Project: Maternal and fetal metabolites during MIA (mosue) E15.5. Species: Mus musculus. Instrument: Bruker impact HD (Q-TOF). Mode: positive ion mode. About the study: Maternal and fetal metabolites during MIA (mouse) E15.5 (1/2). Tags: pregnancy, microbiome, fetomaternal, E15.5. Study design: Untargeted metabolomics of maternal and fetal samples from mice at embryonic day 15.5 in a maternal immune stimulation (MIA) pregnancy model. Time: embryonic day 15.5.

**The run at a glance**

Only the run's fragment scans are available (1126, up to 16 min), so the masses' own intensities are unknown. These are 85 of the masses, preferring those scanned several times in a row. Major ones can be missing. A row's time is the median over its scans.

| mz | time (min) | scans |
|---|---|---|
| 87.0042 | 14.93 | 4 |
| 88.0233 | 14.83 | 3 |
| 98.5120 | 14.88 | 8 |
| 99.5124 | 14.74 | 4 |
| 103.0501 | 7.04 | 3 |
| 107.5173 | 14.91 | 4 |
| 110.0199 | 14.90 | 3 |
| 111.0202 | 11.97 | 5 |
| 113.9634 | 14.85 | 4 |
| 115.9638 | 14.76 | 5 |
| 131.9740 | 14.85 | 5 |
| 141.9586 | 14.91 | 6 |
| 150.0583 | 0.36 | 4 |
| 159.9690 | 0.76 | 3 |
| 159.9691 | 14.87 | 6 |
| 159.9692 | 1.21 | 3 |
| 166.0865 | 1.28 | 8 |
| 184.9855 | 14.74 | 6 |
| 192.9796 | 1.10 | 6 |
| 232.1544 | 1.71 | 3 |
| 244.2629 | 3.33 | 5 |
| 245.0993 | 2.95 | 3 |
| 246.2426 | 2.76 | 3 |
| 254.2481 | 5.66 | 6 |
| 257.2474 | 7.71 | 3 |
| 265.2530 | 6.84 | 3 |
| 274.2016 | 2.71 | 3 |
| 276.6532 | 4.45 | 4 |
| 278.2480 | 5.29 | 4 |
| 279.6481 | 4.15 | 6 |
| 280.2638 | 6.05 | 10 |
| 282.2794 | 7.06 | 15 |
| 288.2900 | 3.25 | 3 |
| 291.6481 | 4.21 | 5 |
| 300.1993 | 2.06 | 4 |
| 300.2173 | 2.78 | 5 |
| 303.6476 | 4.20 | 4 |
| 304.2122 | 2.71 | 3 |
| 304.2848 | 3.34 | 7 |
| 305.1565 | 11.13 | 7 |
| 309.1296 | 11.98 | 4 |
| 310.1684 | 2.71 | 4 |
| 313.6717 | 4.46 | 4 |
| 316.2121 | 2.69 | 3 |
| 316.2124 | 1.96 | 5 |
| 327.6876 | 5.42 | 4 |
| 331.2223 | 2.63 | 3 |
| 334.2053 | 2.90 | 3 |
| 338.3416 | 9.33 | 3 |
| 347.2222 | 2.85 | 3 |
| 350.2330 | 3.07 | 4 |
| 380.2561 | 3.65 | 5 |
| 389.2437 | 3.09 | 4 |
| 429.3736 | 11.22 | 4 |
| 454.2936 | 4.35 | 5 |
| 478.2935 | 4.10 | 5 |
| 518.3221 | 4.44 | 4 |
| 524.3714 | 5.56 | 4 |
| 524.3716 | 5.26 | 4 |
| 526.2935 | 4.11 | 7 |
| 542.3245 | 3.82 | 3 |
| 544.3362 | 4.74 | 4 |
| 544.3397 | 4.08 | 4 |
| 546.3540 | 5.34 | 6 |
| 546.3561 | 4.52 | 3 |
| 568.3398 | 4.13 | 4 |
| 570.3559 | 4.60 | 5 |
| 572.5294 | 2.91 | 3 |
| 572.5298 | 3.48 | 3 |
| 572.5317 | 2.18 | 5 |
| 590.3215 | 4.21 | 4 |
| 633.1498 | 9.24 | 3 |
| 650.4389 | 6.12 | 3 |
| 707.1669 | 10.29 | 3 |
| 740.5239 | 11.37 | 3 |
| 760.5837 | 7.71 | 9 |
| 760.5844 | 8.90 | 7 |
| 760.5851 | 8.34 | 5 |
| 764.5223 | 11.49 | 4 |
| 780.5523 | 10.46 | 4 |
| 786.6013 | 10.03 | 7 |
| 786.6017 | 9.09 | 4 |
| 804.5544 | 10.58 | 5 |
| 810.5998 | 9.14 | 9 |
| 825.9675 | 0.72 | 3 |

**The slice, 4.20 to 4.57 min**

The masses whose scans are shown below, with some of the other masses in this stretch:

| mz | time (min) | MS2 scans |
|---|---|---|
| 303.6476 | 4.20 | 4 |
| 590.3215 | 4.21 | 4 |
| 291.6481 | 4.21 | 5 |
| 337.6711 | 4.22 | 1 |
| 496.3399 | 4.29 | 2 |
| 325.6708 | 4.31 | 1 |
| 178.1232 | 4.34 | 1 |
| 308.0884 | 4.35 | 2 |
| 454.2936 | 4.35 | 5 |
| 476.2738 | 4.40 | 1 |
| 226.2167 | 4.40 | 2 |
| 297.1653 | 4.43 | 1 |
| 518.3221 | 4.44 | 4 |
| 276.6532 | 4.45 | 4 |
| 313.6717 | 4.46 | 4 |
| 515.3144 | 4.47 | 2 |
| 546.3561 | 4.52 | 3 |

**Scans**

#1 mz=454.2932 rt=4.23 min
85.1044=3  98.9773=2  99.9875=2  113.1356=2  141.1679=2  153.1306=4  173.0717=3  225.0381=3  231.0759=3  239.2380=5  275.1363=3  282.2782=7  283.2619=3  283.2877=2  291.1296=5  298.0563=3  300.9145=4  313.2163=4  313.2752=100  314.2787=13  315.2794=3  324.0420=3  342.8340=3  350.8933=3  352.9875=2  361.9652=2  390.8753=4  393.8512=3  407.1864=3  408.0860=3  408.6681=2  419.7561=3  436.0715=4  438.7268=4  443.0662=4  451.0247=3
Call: LPE 16:0, C21H44NO7P, [M+H]+; lysophosphatidylethanolamine by its class-specific fragments.
Peak formulas, by exact mass:
- 282.2782: C18H36NO+

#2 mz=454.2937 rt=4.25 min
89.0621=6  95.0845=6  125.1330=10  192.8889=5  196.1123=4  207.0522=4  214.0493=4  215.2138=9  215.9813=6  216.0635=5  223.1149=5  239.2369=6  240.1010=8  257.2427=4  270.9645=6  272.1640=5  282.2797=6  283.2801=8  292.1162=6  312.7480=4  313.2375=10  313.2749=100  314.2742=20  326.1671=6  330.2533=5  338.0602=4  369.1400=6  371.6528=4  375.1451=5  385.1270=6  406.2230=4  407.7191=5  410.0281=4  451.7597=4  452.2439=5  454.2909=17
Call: Fragments are those of a lysophosphatidylethanolamine. Mass fits LPE 16:0, C21H44NO7P, as [M+H]+.
Peak formulas, by exact mass:
- 95.0845: C7H11+
- 125.1330: C9H17+
- 239.2369: C16H31O+
- 282.2797: C18H36NO+
- 313.2375: C18H33O4+
- 454.2909: precursor

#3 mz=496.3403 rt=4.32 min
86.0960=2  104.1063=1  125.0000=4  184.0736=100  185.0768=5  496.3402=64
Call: Composition C24H51NO7P+; not identified further. (p = 0.99).
Peak formulas, by exact mass:
- 125.0000: C2H6O4P+
- 184.0736: C5H15NO4P+
- 496.3402: precursor

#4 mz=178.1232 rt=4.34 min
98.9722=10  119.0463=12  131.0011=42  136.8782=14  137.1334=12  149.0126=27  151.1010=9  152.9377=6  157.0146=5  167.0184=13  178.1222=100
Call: Ion formula probably C11H16NO+. This scan alone may not settle the call. Much of the strong signal is not assigned to this ion.

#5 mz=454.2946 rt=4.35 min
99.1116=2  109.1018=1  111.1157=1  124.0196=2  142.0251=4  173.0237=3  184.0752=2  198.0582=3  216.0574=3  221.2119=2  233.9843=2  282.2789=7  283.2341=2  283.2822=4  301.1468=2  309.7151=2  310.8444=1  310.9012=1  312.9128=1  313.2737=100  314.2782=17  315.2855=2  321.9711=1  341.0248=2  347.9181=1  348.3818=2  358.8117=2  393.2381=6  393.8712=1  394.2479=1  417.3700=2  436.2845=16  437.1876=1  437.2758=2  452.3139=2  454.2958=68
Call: Ion C28H40NO4+; neutral C28H39NO4, RDBE 10; structure open.
Peak formulas, by exact mass:
- 393.2381: C26H33O3+ (C2H7NO lost)
- 436.2845: C28H38NO3+ (H2O lost)
- 454.2958: precursor

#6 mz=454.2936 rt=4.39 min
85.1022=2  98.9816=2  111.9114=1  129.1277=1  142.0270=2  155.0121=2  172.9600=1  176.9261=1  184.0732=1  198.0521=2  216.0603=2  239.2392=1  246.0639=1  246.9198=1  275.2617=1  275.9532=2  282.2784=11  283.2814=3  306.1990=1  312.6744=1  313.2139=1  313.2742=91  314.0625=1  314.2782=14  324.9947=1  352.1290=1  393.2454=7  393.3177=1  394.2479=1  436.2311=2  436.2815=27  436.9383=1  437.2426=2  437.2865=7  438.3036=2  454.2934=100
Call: Fragments are those of a lysophosphatidylethanolamine. Mass fits LPE 16:0, C21H44NO7P, as [M+H]+.
Peak formulas, by exact mass:
- 282.2784: C18H36NO+
- 313.2742: C19H37O3+
- 436.2815: C21H43NO6P+ (H2O lost)
- 454.2934: precursor

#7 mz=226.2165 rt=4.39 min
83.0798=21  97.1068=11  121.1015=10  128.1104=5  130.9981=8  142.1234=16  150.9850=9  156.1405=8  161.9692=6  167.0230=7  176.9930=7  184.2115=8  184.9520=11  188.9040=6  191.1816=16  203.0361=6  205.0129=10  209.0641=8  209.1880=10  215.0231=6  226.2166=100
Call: Ion formula probably C14H28NO+.

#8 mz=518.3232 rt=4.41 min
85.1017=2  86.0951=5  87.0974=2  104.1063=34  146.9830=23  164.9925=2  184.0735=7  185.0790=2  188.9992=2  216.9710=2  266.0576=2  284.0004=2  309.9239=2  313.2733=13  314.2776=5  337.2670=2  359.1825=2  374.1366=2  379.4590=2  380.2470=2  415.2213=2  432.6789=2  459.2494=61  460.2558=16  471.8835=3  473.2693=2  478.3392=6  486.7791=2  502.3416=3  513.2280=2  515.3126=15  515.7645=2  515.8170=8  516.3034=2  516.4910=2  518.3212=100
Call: C24H50NO7P, [M+Na]+: LPC 16:0 or an isomer (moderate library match).
Peak formulas, by exact mass:
- 85.1017: C6H13+
- 86.0951: C5H12N+
- 104.1063: C5H14NO+
- 146.9830: C4H4O4P+
- 313.2733: C19H37O3+
- 415.2213: C19H37NaO6P+
- 459.2494: C21H41NaO7P+ (C3H9N lost)
- 518.3212: precursor

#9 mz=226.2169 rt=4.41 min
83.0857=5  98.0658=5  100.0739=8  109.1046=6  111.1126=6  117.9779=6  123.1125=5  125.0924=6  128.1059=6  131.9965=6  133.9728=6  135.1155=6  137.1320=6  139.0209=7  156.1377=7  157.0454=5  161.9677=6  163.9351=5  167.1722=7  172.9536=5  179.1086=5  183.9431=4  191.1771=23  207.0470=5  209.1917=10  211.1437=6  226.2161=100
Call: Ion formula probably C14H28NO+.

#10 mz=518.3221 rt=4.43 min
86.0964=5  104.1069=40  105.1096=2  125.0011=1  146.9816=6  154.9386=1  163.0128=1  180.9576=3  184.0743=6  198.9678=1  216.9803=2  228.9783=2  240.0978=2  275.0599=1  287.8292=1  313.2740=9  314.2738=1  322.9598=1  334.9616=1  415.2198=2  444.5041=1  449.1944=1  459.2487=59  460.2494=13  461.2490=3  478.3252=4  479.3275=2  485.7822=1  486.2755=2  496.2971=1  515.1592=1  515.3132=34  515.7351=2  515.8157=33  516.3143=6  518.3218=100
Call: Likely the lipid LPC 16:0 (C24H50NO7P, [M+Na]+). (p = 0.89).
Peak formulas, by exact mass:
- 86.0964: C5H12N+
- 104.1069: C5H14NO+
- 146.9816: C2H5NaO4P+
- 313.2740: C19H37O3+
- 459.2487: C21H41NaO7P+ (C3H9N lost)
- 518.3218: precursor

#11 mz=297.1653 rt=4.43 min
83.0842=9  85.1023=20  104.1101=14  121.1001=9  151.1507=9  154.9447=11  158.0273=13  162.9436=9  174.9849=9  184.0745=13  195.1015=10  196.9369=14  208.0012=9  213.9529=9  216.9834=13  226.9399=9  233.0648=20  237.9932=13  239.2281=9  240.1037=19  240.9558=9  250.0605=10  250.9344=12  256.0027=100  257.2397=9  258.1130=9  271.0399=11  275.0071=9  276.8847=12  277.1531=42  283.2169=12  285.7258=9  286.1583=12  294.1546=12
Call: Low-mass fragments fit 121.1001 C9H13+, 83.0842 C6H11+.

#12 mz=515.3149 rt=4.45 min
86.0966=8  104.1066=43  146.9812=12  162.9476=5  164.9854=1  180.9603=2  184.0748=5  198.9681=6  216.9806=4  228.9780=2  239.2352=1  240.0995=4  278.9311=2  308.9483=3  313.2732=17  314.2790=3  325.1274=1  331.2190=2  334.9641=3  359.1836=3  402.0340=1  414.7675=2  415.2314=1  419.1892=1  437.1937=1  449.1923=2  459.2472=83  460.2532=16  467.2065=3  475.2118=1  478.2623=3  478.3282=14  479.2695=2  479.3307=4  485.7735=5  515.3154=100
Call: Low-mass fragments fit 104.1066 C5H14NO+, 86.0966 C5H12N+. Often a marker: 104.1066 (choline); isomers are possible.

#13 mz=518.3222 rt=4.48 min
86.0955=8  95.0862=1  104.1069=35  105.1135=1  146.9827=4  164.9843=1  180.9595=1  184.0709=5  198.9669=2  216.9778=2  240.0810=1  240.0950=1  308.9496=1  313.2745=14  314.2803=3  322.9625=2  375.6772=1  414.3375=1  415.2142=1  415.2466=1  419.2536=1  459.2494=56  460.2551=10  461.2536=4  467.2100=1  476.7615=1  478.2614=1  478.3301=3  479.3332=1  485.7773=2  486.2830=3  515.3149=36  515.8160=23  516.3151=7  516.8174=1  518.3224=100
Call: Likely the lipid LPC 16:0 (C24H50NO7P, [M+Na]+). (p = 0.89).
Peak formulas, by exact mass:
- 86.0955: C5H12N+
- 104.1069: C5H14NO+
- 146.9827: C4H4O4P+
- 459.2494: C21H41NaO7P+ (C3H9N lost)
- 478.3301: C24H49NO6P+ (HNaO lost)

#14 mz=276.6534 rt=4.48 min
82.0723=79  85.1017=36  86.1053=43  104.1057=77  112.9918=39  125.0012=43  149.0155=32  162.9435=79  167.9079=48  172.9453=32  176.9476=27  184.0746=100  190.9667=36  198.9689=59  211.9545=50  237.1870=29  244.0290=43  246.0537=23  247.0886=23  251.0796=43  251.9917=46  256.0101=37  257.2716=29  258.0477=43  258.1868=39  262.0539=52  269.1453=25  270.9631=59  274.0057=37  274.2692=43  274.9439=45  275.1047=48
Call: Unassigned.

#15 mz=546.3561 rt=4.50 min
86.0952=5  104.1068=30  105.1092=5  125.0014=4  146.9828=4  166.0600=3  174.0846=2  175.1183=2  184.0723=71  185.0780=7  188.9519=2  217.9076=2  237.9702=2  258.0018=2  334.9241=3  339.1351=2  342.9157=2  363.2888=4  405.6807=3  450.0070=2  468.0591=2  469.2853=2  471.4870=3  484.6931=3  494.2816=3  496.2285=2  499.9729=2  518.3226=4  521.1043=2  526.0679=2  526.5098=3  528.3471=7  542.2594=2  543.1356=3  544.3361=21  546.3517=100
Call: A weak lead: LPC 20:3, C28H52NO7P, [M+H]+. (p = 0.68).
Peak formulas, by exact mass:
- 86.0952: C5H12N+
- 104.1068: C5H14NO+
- 146.9828: C4H4O4P+
- 184.0723: C5H15NO4P+
- 363.2888: C23H39O3+
- 518.3226: C26H49NO7P+ (C2H4 lost)
- 546.3517: precursor

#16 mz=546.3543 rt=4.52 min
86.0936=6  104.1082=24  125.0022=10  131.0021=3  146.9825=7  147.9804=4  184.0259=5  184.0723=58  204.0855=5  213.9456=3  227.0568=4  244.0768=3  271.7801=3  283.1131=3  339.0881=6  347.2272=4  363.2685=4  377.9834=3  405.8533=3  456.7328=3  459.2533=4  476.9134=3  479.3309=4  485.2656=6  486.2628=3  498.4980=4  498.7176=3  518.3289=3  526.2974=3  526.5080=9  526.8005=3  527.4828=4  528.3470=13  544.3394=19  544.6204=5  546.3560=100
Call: Composition C28H53NO7P+; not identified further. This scan alone may not settle the call.

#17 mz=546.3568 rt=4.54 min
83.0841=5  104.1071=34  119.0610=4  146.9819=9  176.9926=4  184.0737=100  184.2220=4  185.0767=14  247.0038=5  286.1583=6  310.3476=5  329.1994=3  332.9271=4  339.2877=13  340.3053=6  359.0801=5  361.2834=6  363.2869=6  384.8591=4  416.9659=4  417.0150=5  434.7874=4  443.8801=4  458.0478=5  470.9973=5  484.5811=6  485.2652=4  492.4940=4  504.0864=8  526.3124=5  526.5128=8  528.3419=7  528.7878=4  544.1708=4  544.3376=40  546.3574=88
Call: C28H53NO7P+; most likely C28H52NO7P as [M+H]+. No structure assigned. (p = 0.83).
Peak formulas, by exact mass:
- 83.0841: C6H11+
- 104.1071: C5H14NO+
- 286.1583: C21H20N+
- 310.3476: C21H44N+
- 339.2877: C21H39O3+
- 361.2834: C20H42O3P+
- 363.2869: C23H39O3+
- 528.3419: C28H51NO6P+ (H2O lost)
- 546.3574: precursor

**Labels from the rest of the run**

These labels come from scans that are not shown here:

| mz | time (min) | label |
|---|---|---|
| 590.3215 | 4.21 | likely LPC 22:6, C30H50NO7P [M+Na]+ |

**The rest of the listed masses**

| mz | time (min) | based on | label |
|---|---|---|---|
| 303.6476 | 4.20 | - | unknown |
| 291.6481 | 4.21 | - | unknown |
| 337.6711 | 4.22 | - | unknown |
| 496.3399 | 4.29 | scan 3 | C24H51NO7P+ |
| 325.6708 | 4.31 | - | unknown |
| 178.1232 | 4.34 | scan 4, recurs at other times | tentatively C11H16NO+ (the spectrum may be mixed) (perhaps background, or a peak's tail) |
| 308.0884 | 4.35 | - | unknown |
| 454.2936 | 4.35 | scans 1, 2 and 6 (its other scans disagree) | LPE 16:0, C21H44NO7P [M+H]+ |
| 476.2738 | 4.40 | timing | probably [M+Na]+ of the molecule that gives 454.2936 (LPE 16:0) |
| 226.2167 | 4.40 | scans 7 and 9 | tentatively C14H28NO+ |
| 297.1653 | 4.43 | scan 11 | unknown |
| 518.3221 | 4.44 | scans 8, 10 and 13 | likely LPC 16:0, C24H50NO7P [M+Na]+ |
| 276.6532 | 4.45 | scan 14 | unknown |
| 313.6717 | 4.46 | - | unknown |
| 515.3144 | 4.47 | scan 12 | unknown |
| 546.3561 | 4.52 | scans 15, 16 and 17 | tentatively LPC 20:3, C28H52NO7P [M+H]+ |

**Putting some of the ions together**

- At 4.35 min, 2 masses probably come from one molecule, LPE 16:0 (C21H44NO7P): 454.2936 [M+H]+ and 476.2738 [M+Na]+.